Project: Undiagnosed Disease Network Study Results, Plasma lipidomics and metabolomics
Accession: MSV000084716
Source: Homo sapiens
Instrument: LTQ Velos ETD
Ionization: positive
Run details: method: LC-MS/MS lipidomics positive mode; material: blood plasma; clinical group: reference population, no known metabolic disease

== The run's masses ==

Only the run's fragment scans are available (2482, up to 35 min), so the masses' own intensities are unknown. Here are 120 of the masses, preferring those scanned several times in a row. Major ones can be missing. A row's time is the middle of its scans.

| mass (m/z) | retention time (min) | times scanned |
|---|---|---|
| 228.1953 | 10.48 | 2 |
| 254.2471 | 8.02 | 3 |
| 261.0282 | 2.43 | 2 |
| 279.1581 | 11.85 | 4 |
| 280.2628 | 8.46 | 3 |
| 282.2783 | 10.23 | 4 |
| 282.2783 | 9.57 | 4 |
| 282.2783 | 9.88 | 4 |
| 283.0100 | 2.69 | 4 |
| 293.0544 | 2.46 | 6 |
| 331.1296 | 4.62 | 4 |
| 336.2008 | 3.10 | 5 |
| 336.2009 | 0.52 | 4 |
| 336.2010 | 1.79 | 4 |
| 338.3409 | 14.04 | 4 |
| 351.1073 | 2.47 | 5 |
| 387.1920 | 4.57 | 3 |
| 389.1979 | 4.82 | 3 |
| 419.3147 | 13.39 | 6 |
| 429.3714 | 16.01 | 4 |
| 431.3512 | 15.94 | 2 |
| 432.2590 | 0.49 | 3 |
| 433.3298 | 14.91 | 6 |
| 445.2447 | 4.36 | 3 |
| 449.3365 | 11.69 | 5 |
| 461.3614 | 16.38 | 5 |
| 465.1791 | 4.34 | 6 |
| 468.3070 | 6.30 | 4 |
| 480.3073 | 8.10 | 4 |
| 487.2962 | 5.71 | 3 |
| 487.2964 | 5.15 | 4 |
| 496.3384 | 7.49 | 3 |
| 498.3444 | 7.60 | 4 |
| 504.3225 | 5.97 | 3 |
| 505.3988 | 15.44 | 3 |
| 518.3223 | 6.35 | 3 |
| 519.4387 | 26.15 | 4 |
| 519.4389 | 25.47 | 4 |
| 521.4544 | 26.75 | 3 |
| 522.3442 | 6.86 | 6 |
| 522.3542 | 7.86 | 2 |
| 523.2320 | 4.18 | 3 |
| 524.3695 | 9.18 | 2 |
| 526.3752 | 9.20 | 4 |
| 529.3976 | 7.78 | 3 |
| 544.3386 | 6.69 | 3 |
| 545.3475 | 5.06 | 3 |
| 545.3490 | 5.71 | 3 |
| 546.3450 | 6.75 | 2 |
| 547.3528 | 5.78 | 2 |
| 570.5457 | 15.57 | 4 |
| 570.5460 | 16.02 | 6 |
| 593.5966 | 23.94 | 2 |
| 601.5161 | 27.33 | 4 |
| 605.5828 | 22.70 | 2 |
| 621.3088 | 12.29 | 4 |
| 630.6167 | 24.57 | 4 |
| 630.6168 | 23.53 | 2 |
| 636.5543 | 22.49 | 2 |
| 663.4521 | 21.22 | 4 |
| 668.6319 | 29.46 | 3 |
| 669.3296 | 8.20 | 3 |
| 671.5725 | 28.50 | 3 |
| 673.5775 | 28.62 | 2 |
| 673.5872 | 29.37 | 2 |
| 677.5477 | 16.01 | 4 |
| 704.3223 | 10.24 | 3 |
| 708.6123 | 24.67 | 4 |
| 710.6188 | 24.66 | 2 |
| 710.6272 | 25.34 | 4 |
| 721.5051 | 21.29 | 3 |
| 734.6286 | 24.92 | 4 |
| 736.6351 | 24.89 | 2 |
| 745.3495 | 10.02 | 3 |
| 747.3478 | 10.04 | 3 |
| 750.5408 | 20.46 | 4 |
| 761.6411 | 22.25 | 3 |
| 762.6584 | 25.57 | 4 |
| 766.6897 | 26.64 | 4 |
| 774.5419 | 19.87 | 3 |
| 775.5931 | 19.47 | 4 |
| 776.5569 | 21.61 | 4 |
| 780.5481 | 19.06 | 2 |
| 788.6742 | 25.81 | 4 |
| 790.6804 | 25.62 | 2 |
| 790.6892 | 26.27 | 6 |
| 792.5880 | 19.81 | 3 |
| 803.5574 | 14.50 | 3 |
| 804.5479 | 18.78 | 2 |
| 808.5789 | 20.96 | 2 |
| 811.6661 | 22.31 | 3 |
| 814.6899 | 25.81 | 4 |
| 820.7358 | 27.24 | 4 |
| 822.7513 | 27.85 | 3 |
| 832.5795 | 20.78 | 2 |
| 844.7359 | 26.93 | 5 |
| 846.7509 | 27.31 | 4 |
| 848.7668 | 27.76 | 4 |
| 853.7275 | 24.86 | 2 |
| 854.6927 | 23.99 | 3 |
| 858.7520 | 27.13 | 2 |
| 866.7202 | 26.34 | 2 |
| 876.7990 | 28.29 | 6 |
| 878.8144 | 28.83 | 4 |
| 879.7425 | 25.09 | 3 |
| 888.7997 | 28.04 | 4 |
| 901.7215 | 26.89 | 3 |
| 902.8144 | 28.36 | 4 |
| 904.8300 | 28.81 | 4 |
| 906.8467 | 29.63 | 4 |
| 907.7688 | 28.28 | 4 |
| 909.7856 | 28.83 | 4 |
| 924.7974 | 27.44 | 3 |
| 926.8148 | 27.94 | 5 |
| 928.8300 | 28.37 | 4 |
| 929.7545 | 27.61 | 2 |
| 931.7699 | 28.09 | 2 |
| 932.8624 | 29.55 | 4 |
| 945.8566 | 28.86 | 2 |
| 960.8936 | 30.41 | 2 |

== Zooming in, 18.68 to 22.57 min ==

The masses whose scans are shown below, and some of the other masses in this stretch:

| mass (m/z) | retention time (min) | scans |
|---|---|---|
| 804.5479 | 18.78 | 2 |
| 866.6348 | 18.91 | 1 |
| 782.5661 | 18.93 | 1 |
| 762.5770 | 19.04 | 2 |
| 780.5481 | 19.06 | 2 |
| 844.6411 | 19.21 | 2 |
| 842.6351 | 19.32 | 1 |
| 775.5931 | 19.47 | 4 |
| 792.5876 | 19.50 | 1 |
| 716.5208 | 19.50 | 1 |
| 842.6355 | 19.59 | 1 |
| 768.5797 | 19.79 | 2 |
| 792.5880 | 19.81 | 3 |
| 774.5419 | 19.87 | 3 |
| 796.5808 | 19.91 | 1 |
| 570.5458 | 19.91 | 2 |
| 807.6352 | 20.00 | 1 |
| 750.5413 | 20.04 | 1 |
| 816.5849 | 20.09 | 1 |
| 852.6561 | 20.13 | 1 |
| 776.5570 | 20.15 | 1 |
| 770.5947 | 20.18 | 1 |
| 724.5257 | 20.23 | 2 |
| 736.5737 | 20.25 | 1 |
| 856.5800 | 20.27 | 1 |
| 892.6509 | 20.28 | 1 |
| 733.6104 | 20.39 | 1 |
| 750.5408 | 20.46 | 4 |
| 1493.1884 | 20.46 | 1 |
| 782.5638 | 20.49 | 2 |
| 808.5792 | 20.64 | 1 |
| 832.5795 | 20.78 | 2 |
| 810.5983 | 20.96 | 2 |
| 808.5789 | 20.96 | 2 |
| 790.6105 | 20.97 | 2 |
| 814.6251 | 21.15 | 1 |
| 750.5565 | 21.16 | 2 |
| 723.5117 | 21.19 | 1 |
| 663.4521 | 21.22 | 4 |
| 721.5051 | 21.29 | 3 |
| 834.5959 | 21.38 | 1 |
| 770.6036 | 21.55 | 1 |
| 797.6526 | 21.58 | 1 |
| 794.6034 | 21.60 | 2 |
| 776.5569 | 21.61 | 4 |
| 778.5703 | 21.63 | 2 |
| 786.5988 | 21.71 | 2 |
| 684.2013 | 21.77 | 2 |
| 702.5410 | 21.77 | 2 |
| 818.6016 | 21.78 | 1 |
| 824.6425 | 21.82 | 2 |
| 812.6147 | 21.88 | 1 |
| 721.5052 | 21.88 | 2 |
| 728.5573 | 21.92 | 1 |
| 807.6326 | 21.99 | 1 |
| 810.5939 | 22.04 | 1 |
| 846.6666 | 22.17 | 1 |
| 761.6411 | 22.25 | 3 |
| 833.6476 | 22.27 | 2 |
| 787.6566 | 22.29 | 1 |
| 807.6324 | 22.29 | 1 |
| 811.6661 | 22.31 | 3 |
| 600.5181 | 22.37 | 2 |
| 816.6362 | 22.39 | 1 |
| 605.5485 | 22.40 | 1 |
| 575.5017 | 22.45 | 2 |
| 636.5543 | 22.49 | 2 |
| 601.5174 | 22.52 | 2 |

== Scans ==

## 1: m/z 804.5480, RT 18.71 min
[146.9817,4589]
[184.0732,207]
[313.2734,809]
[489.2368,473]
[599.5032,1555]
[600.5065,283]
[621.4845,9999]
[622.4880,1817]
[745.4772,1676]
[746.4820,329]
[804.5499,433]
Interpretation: Likely formula C44H80NO8P ([M+Na]+, ion C44H80NNaO8P+). Likely class: Glycerophospholipids.
Peaks: 146.9817 C2H5NaO4P+ | 313.2734 C19H37O3+ | 489.2368 C25H39NaO6P+ | 599.5032 C39H67O4+ | 745.4772 C41H71NaO8P+ loss of C3H9N | 804.5499 C44H80NNaO8P+ (precursor)

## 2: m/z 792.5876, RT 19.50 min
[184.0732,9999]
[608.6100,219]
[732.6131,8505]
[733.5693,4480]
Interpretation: Level 3: PC O-38:6 | C46H82NO7P | [M+H]+.
Peaks: 184.0732 C5H15NO4P+

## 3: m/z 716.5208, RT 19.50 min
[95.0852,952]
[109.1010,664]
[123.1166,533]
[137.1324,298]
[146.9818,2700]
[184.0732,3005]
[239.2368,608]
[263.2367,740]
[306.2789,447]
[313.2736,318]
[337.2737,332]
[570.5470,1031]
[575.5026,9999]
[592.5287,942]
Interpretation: Best ion formula, uncertain: C39H75NO8P+. A better scan would help confirm this.
Peaks: 95.0852 C7H11+ | 109.1010 C8H13+ | 123.1166 C9H15+ | 184.0732 C5H15NO4P+ | 239.2368 C16H31O+ | 263.2367 C18H31O+ | 306.2789 C20H36NO+ | 575.5026 C37H67O4+ | 592.5287 C37H70NO4+

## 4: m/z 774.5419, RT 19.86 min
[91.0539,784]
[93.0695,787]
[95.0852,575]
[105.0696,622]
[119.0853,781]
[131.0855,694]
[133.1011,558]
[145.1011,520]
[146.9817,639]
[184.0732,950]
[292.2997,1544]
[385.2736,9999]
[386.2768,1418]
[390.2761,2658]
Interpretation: Ion formula C45H77NO7P+; adduct and structure open.
Peaks: 91.0539 C7H7+ | 93.0695 C7H9+ | 95.0852 C7H11+ | 105.0696 C8H9+ | 119.0853 C9H11+ | 131.0855 C10H11+ | 133.1011 C10H13+ | 145.1011 C11H13+ | 184.0732 C5H15NO4P+ | 292.2997 C20H38N+ | 385.2736 C25H37O3+ | 390.2761 C20H41NO4P+

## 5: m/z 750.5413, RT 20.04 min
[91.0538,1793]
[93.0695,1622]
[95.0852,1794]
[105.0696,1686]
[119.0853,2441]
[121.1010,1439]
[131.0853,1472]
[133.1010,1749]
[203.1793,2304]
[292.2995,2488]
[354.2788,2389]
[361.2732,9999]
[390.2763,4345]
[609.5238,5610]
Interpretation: Likely formula C43H76NO7P ([M+H]+, ion C43H77NO7P+).
Peaks: 91.0538 C7H7+ | 93.0695 C7H9+ | 95.0852 C7H11+ | 105.0696 C8H9+ | 119.0853 C9H11+ | 121.1010 C9H13+ | 131.0853 C10H11+ | 133.1010 C10H13+ | 203.1793 C15H23+ | 292.2995 C20H38N+ | 354.2788 C24H36NO+ | 361.2732 C23H37O3+ | 390.2763 C20H41NO4P+ | 609.5238 C41H69O3+

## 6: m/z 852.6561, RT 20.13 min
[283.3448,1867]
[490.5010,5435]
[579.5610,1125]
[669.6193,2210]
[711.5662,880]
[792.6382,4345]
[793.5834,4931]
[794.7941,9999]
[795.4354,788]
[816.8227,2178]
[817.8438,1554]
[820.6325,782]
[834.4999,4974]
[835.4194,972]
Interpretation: Losses from the precursor: C3H9N to 793.5834, C2H4O2 to 792.6382.

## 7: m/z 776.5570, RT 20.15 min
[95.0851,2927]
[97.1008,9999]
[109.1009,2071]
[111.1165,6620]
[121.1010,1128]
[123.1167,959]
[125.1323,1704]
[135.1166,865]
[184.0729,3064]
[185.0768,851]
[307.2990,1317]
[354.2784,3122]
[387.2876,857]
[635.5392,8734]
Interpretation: Ion formula C45H79NO7P+; adduct and structure open. Likely class: Glycerophospholipids.
Peaks: 95.0851 C7H11+ | 97.1008 C7H13+ | 109.1009 C8H13+ | 111.1165 C8H15+ | 121.1010 C9H13+ | 123.1167 C9H15+ | 125.1323 C9H17+ | 135.1166 C10H15+ | 184.0729 C5H15NO4P+ | 307.2990 C21H39O+ | 354.2784 C24H36NO+ | 387.2876 C25H39O3+ | 635.5392 C43H71O3+

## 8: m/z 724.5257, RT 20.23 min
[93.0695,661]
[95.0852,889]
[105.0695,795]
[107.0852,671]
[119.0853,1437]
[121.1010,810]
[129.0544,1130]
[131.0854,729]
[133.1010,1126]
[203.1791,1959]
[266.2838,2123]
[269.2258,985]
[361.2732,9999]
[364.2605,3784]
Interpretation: Ion formula C41H75NO7P+; adduct and structure open.
Peaks: 93.0695 C7H9+ | 95.0852 C7H11+ | 105.0695 C8H9+ | 107.0852 C8H11+ | 119.0853 C9H11+ | 121.1010 C9H13+ | 129.0544 C6H9O3+ | 131.0854 C10H11+ | 133.1010 C10H13+ | 203.1791 C15H23+ | 266.2838 C18H36N+ | 269.2258 C20H29+ | 361.2732 C23H37O3+ | 364.2605 C18H39NO4P+

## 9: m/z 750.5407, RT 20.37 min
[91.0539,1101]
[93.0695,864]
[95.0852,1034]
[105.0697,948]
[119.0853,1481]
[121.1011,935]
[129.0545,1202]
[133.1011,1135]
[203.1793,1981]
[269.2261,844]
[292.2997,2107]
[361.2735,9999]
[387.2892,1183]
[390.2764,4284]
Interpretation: Ion formula C43H77NO7P+; adduct and structure open.
Peaks: 91.0539 C7H7+ | 93.0695 C7H9+ | 95.0852 C7H11+ | 105.0697 C8H9+ | 119.0853 C9H11+ | 121.1011 C9H13+ | 129.0545 C6H9O3+ | 133.1011 C10H13+ | 203.1793 C15H23+ | 269.2261 C20H29+ | 292.2997 C20H38N+ | 361.2735 C23H37O3+ | 387.2892 C25H39O3+ | 390.2764 C20H41NO4P+

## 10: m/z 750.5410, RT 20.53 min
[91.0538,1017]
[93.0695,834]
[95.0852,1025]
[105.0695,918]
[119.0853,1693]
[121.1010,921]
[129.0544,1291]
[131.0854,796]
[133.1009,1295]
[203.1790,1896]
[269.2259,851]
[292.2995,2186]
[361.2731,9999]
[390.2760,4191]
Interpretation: Ion formula C43H77NO7P+; adduct and structure open.
Peaks: 91.0538 C7H7+ | 93.0695 C7H9+ | 95.0852 C7H11+ | 105.0695 C8H9+ | 119.0853 C9H11+ | 121.1010 C9H13+ | 129.0544 C6H9O3+ | 131.0854 C10H11+ | 133.1009 C10H13+ | 203.1790 C15H23+ | 269.2259 C20H29+ | 292.2995 C20H38N+ | 361.2731 C23H37O3+ | 390.2760 C20H41NO4P+

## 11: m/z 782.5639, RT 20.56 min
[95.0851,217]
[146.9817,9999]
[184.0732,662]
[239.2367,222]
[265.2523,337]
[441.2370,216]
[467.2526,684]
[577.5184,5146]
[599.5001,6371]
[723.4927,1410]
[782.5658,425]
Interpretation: Lipid PC 34:1 (C42H82NO8P, [M+Na]+); chains and positions are not fixed.
Peaks: 146.9817 C2H5NaO4P+ | 467.2526 C23H41NaO6P+ | 577.5184 C37H69O4+ | 723.4927 C39H73NaO8P+ loss of C3H9N | 782.5658 C42H82NNaO8P+ (precursor)

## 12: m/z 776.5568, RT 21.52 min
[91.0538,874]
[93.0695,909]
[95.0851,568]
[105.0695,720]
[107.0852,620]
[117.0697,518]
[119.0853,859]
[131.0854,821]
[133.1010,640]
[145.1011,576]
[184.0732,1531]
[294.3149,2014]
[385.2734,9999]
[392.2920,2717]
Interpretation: Ion formula C45H79NO7P+; adduct and structure open.
Peaks: 91.0538 C7H7+ | 93.0695 C7H9+ | 95.0851 C7H11+ | 105.0695 C8H9+ | 107.0852 C8H11+ | 117.0697 C9H9+ | 119.0853 C9H11+ | 131.0854 C10H11+ | 133.1010 C10H13+ | 145.1011 C11H13+ | 184.0732 C5H15NO4P+ | 294.3149 C20H40N+ | 385.2734 C25H37O3+ | 392.2920 C20H43NO4P+

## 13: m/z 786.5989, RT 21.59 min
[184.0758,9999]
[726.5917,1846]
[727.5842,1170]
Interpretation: Ion formula C44H85NO8P+; adduct and structure open.
Peaks: 184.0758 C12H10NO+

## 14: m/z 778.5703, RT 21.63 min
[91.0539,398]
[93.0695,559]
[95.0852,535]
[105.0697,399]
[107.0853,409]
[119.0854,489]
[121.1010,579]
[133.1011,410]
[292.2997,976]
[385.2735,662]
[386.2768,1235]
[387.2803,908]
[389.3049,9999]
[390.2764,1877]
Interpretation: Ion formula C45H81NO7P+; adduct and structure open. Likely class: Glycerophospholipids.
Peaks: 93.0695 C7H9+ | 95.0852 C7H11+ | 107.0853 C8H11+ | 119.0854 C9H11+ | 121.1010 C9H13+ | 133.1011 C10H13+ | 292.2997 C20H38N+ | 385.2735 C25H37O3+ | 389.3049 C25H41O3+ | 390.2764 C20H41NO4P+

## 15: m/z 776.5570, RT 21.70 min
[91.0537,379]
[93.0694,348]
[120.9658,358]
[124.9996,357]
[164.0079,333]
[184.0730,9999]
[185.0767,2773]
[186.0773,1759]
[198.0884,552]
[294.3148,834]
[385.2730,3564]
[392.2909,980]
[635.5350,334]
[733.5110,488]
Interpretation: Ion formula C45H79NO7P+; adduct and structure open. Likely class: Glycerophospholipids.
Peaks: 184.0730 C5H15NO4P+ | 198.0884 C6H17NO4P+ | 294.3148 C20H40N+ | 385.2730 C25H37O3+ | 392.2909 C20H43NO4P+

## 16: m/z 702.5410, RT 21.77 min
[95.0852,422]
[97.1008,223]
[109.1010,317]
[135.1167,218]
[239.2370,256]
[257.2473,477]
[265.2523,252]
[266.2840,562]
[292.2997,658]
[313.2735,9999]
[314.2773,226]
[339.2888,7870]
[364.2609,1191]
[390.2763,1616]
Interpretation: Ion formula C39H77NO7P+; adduct and structure open.
Peaks: 95.0852 C7H11+ | 257.2473 C16H33O2+ | 266.2840 C18H36N+ | 292.2997 C20H38N+ | 313.2735 C19H37O3+ | 339.2888 C21H39O3+ | 364.2609 C18H39NO4P+ | 390.2763 C20H41NO4P+

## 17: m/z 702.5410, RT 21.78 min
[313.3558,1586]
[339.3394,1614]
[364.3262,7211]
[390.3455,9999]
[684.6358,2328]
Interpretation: Best ion formula, uncertain: C39H77NO7P+. A better scan would help confirm this.

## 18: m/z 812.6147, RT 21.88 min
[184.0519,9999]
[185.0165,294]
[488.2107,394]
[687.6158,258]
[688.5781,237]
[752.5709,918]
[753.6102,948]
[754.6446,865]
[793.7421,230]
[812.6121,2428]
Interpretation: Lipid PC 38:3 (C46H86NO8P, [M+H]+); chains and positions are not fixed. A better scan would help confirm this.

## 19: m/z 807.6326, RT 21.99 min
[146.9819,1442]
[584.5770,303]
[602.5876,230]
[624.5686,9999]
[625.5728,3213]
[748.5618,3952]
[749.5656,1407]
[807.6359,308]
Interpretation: Lipid SM 40:2;O2 (C45H89N2O6P, [M+Na]+); chains and positions are not fixed.
Peaks: 146.9819 C2H5NaO4P+ | 748.5618 C42H80NNaO6P+ loss of C3H9N | 807.6359 C45H89N2NaO6P+ (precursor)

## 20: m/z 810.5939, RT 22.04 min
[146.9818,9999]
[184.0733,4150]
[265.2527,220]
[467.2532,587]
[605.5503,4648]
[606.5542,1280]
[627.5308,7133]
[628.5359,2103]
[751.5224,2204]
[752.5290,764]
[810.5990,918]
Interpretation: Best ion formula, uncertain: C44H86NNaO8P+. A better scan would help confirm this.
Peaks: 146.9818 C2H5NaO4P+ | 467.2532 C23H41NaO6P+ | 605.5503 C39H73O4+ | 627.5308 C39H72NaO4+ | 751.5224 C41H77NaO8P+ loss of C3H9N | 810.5990 C44H86NNaO8P+ (precursor)

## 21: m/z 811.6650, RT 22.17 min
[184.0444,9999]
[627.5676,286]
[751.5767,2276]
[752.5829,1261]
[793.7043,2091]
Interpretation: Best ion formula, uncertain: C45H93N2NaO6P+. A better scan would help confirm this.

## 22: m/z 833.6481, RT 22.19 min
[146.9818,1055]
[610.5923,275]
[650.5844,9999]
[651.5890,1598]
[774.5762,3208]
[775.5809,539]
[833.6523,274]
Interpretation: Likely formula C47H91N2O6P ([M+Na]+, ion C47H91N2NaO6P+).
Peaks: 146.9818 C2H5NaO4P+ | 774.5762 C44H82NNaO6P+ loss of C3H9N | 833.6523 C47H91N2NaO6P+ (precursor)

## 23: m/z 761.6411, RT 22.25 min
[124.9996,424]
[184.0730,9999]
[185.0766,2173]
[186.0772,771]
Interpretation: Probably SM 38:1;O2, C43H87N2O6P, as [M+H]+. The selected precursor is its M+2 isotope peak.

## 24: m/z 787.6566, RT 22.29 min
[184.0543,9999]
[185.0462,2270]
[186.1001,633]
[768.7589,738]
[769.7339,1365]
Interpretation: Best ion formula, uncertain: C45H90N2O6P+. The selected precursor is its M+2 isotope peak.

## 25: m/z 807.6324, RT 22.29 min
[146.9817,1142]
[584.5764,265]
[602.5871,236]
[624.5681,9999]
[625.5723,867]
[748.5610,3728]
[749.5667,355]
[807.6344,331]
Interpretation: Tentatively the lipid SM 40:2;O2 (C45H89N2O6P, [M+Na]+).
Peaks: 146.9817 C2H5NaO4P+ | 748.5610 C42H80NNaO6P+ loss of C3H9N | 807.6344 C45H89N2NaO6P+ (precursor)

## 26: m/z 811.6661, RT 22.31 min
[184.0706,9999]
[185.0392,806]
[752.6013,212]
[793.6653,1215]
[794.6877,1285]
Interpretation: Comes out with scan 22, and the two masses fit one molecule, C47H91N2O6P, as [M+Na]+ there and [M+H]+ here. That would make the ion C47H92N2O6P+.

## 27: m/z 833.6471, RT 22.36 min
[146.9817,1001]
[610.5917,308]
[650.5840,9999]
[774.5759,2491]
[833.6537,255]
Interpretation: Probably SM 42:3;O2, C47H91N2O6P, as [M+Na]+.
Peaks: 146.9817 C2H5NaO4P+ | 774.5759 C44H82NNaO6P+ loss of C3H9N | 833.6537 C47H91N2NaO6P+ (precursor)

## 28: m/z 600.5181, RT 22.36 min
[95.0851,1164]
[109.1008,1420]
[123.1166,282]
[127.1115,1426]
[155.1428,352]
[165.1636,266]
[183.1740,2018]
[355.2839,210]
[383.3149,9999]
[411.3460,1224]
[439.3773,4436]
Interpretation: triacylglycerol; TG 32:0; C35H66O6; [M+NH4]+.
Peaks: 95.0851 C7H11+ | 109.1008 C8H13+ | 127.1115 C8H15O+ | 183.1740 C12H23O+ | 383.3149 C23H43O4+ | 411.3460 C25H47O4+ | 439.3773 C27H51O4+

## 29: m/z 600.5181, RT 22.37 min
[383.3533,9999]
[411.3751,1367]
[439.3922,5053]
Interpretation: Ion formula C35H70NO6+; adduct and structure open. A better scan would help confirm this.

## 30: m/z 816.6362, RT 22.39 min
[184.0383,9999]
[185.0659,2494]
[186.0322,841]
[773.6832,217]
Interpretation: Tentatively the lipid PC 38:2 (C46H88NO8P, [M+H]+). The selected precursor is its M+2 isotope peak.

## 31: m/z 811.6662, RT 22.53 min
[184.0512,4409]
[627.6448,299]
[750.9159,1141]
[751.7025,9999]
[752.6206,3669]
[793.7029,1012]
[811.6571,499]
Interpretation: Appears at about the same time as scan 27, and the two masses fit one molecule, C47H91N2O6P, as [M+Na]+ there and [M+H]+ here. That would make the ion C47H92N2O6P+.

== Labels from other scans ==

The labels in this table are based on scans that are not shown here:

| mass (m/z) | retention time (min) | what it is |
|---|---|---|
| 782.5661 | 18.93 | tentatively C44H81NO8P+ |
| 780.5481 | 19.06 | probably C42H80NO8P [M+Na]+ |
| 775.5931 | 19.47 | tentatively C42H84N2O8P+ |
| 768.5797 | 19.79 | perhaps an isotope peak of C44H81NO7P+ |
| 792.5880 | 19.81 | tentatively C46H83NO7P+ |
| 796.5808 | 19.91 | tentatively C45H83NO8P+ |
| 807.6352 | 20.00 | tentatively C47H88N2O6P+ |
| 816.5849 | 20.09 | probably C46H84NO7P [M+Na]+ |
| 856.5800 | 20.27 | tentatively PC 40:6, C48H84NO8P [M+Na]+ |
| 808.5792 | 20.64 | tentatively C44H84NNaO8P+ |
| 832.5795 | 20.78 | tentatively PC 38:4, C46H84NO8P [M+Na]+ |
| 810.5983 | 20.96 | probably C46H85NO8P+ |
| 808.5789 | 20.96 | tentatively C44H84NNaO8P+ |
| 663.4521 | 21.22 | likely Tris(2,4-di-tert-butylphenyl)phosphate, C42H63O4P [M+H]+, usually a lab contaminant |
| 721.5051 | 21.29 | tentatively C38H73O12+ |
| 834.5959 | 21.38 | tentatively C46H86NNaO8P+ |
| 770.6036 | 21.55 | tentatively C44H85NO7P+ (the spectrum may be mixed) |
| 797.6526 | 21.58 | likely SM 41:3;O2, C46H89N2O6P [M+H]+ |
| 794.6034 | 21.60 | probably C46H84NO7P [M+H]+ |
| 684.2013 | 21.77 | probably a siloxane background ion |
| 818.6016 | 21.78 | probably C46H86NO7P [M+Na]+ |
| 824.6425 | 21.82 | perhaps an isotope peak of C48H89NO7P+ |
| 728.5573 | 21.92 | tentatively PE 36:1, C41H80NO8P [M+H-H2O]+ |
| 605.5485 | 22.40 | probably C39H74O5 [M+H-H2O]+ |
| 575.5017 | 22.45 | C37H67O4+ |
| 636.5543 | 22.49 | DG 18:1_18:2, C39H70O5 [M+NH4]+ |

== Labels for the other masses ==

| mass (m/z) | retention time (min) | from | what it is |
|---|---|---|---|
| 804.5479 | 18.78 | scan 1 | probably C44H80NO8P [M+Na]+ |
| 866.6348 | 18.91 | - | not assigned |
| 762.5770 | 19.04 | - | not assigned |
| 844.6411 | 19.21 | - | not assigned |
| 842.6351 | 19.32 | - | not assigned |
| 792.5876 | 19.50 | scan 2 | PC O-38:6, C46H82NO7P [M+H]+ |
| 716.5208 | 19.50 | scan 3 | tentatively C39H75NO8P+ |
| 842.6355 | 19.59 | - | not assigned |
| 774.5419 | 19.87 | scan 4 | C45H77NO7P+ |
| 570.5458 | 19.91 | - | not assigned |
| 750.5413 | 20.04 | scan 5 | probably C43H76NO7P [M+H]+ |
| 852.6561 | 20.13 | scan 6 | not assigned |
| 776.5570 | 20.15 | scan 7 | C45H79NO7P+ |
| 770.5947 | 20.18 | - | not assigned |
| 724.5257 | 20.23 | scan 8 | C41H75NO7P+ |
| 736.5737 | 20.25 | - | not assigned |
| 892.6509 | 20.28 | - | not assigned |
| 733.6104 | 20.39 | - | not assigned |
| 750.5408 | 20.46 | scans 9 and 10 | C43H77NO7P+ |
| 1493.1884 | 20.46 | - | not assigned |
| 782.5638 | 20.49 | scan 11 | PC 34:1, C42H82NO8P [M+Na]+ |
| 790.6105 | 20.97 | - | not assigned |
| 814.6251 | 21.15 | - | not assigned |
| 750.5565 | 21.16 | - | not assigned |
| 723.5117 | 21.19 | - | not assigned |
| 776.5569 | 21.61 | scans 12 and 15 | C45H79NO7P+ |
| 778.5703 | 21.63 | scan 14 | C45H81NO7P+ |
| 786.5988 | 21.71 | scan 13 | C44H85NO8P+ |
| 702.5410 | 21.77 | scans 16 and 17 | C39H77NO7P+ |
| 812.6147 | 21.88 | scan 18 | likely PC 38:3, C46H86NO8P [M+H]+ |
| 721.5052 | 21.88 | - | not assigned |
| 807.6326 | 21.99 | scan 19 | SM 40:2;O2, C45H89N2O6P [M+Na]+ |
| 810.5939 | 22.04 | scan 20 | tentatively C44H86NNaO8P+ |
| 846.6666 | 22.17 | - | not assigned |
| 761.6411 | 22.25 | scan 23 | perhaps an isotope peak of C43H88N2O6P+ |
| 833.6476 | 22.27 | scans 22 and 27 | likely SM 42:3;O2, C47H91N2O6P [M+Na]+ |
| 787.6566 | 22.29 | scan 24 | perhaps an isotope peak of C45H90N2O6P+ |
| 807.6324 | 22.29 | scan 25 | tentatively SM 40:2;O2, C45H89N2O6P [M+Na]+ |
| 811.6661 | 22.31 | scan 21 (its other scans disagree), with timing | tentatively C45H93N2NaO6P+, though it may just be [M+H]+ of the molecule that gives 833.6476 (likely SM 42:3;O2) |
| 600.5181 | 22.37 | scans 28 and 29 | TG 32:0, C35H66O6 [M+NH4]+ |
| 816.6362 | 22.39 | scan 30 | perhaps an isotope peak of C46H89NO8P+ |
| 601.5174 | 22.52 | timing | probably [M+H-H2O]+ of the molecule that gives 636.5543 (DG 18:1_18:2) |

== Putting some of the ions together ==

- At 22.49 min, 2 masses probably come from one molecule, DG 18:1_18:2 (C39H70O5): 636.5543 [M+NH4]+ and 601.5174 [M+H-H2O]+.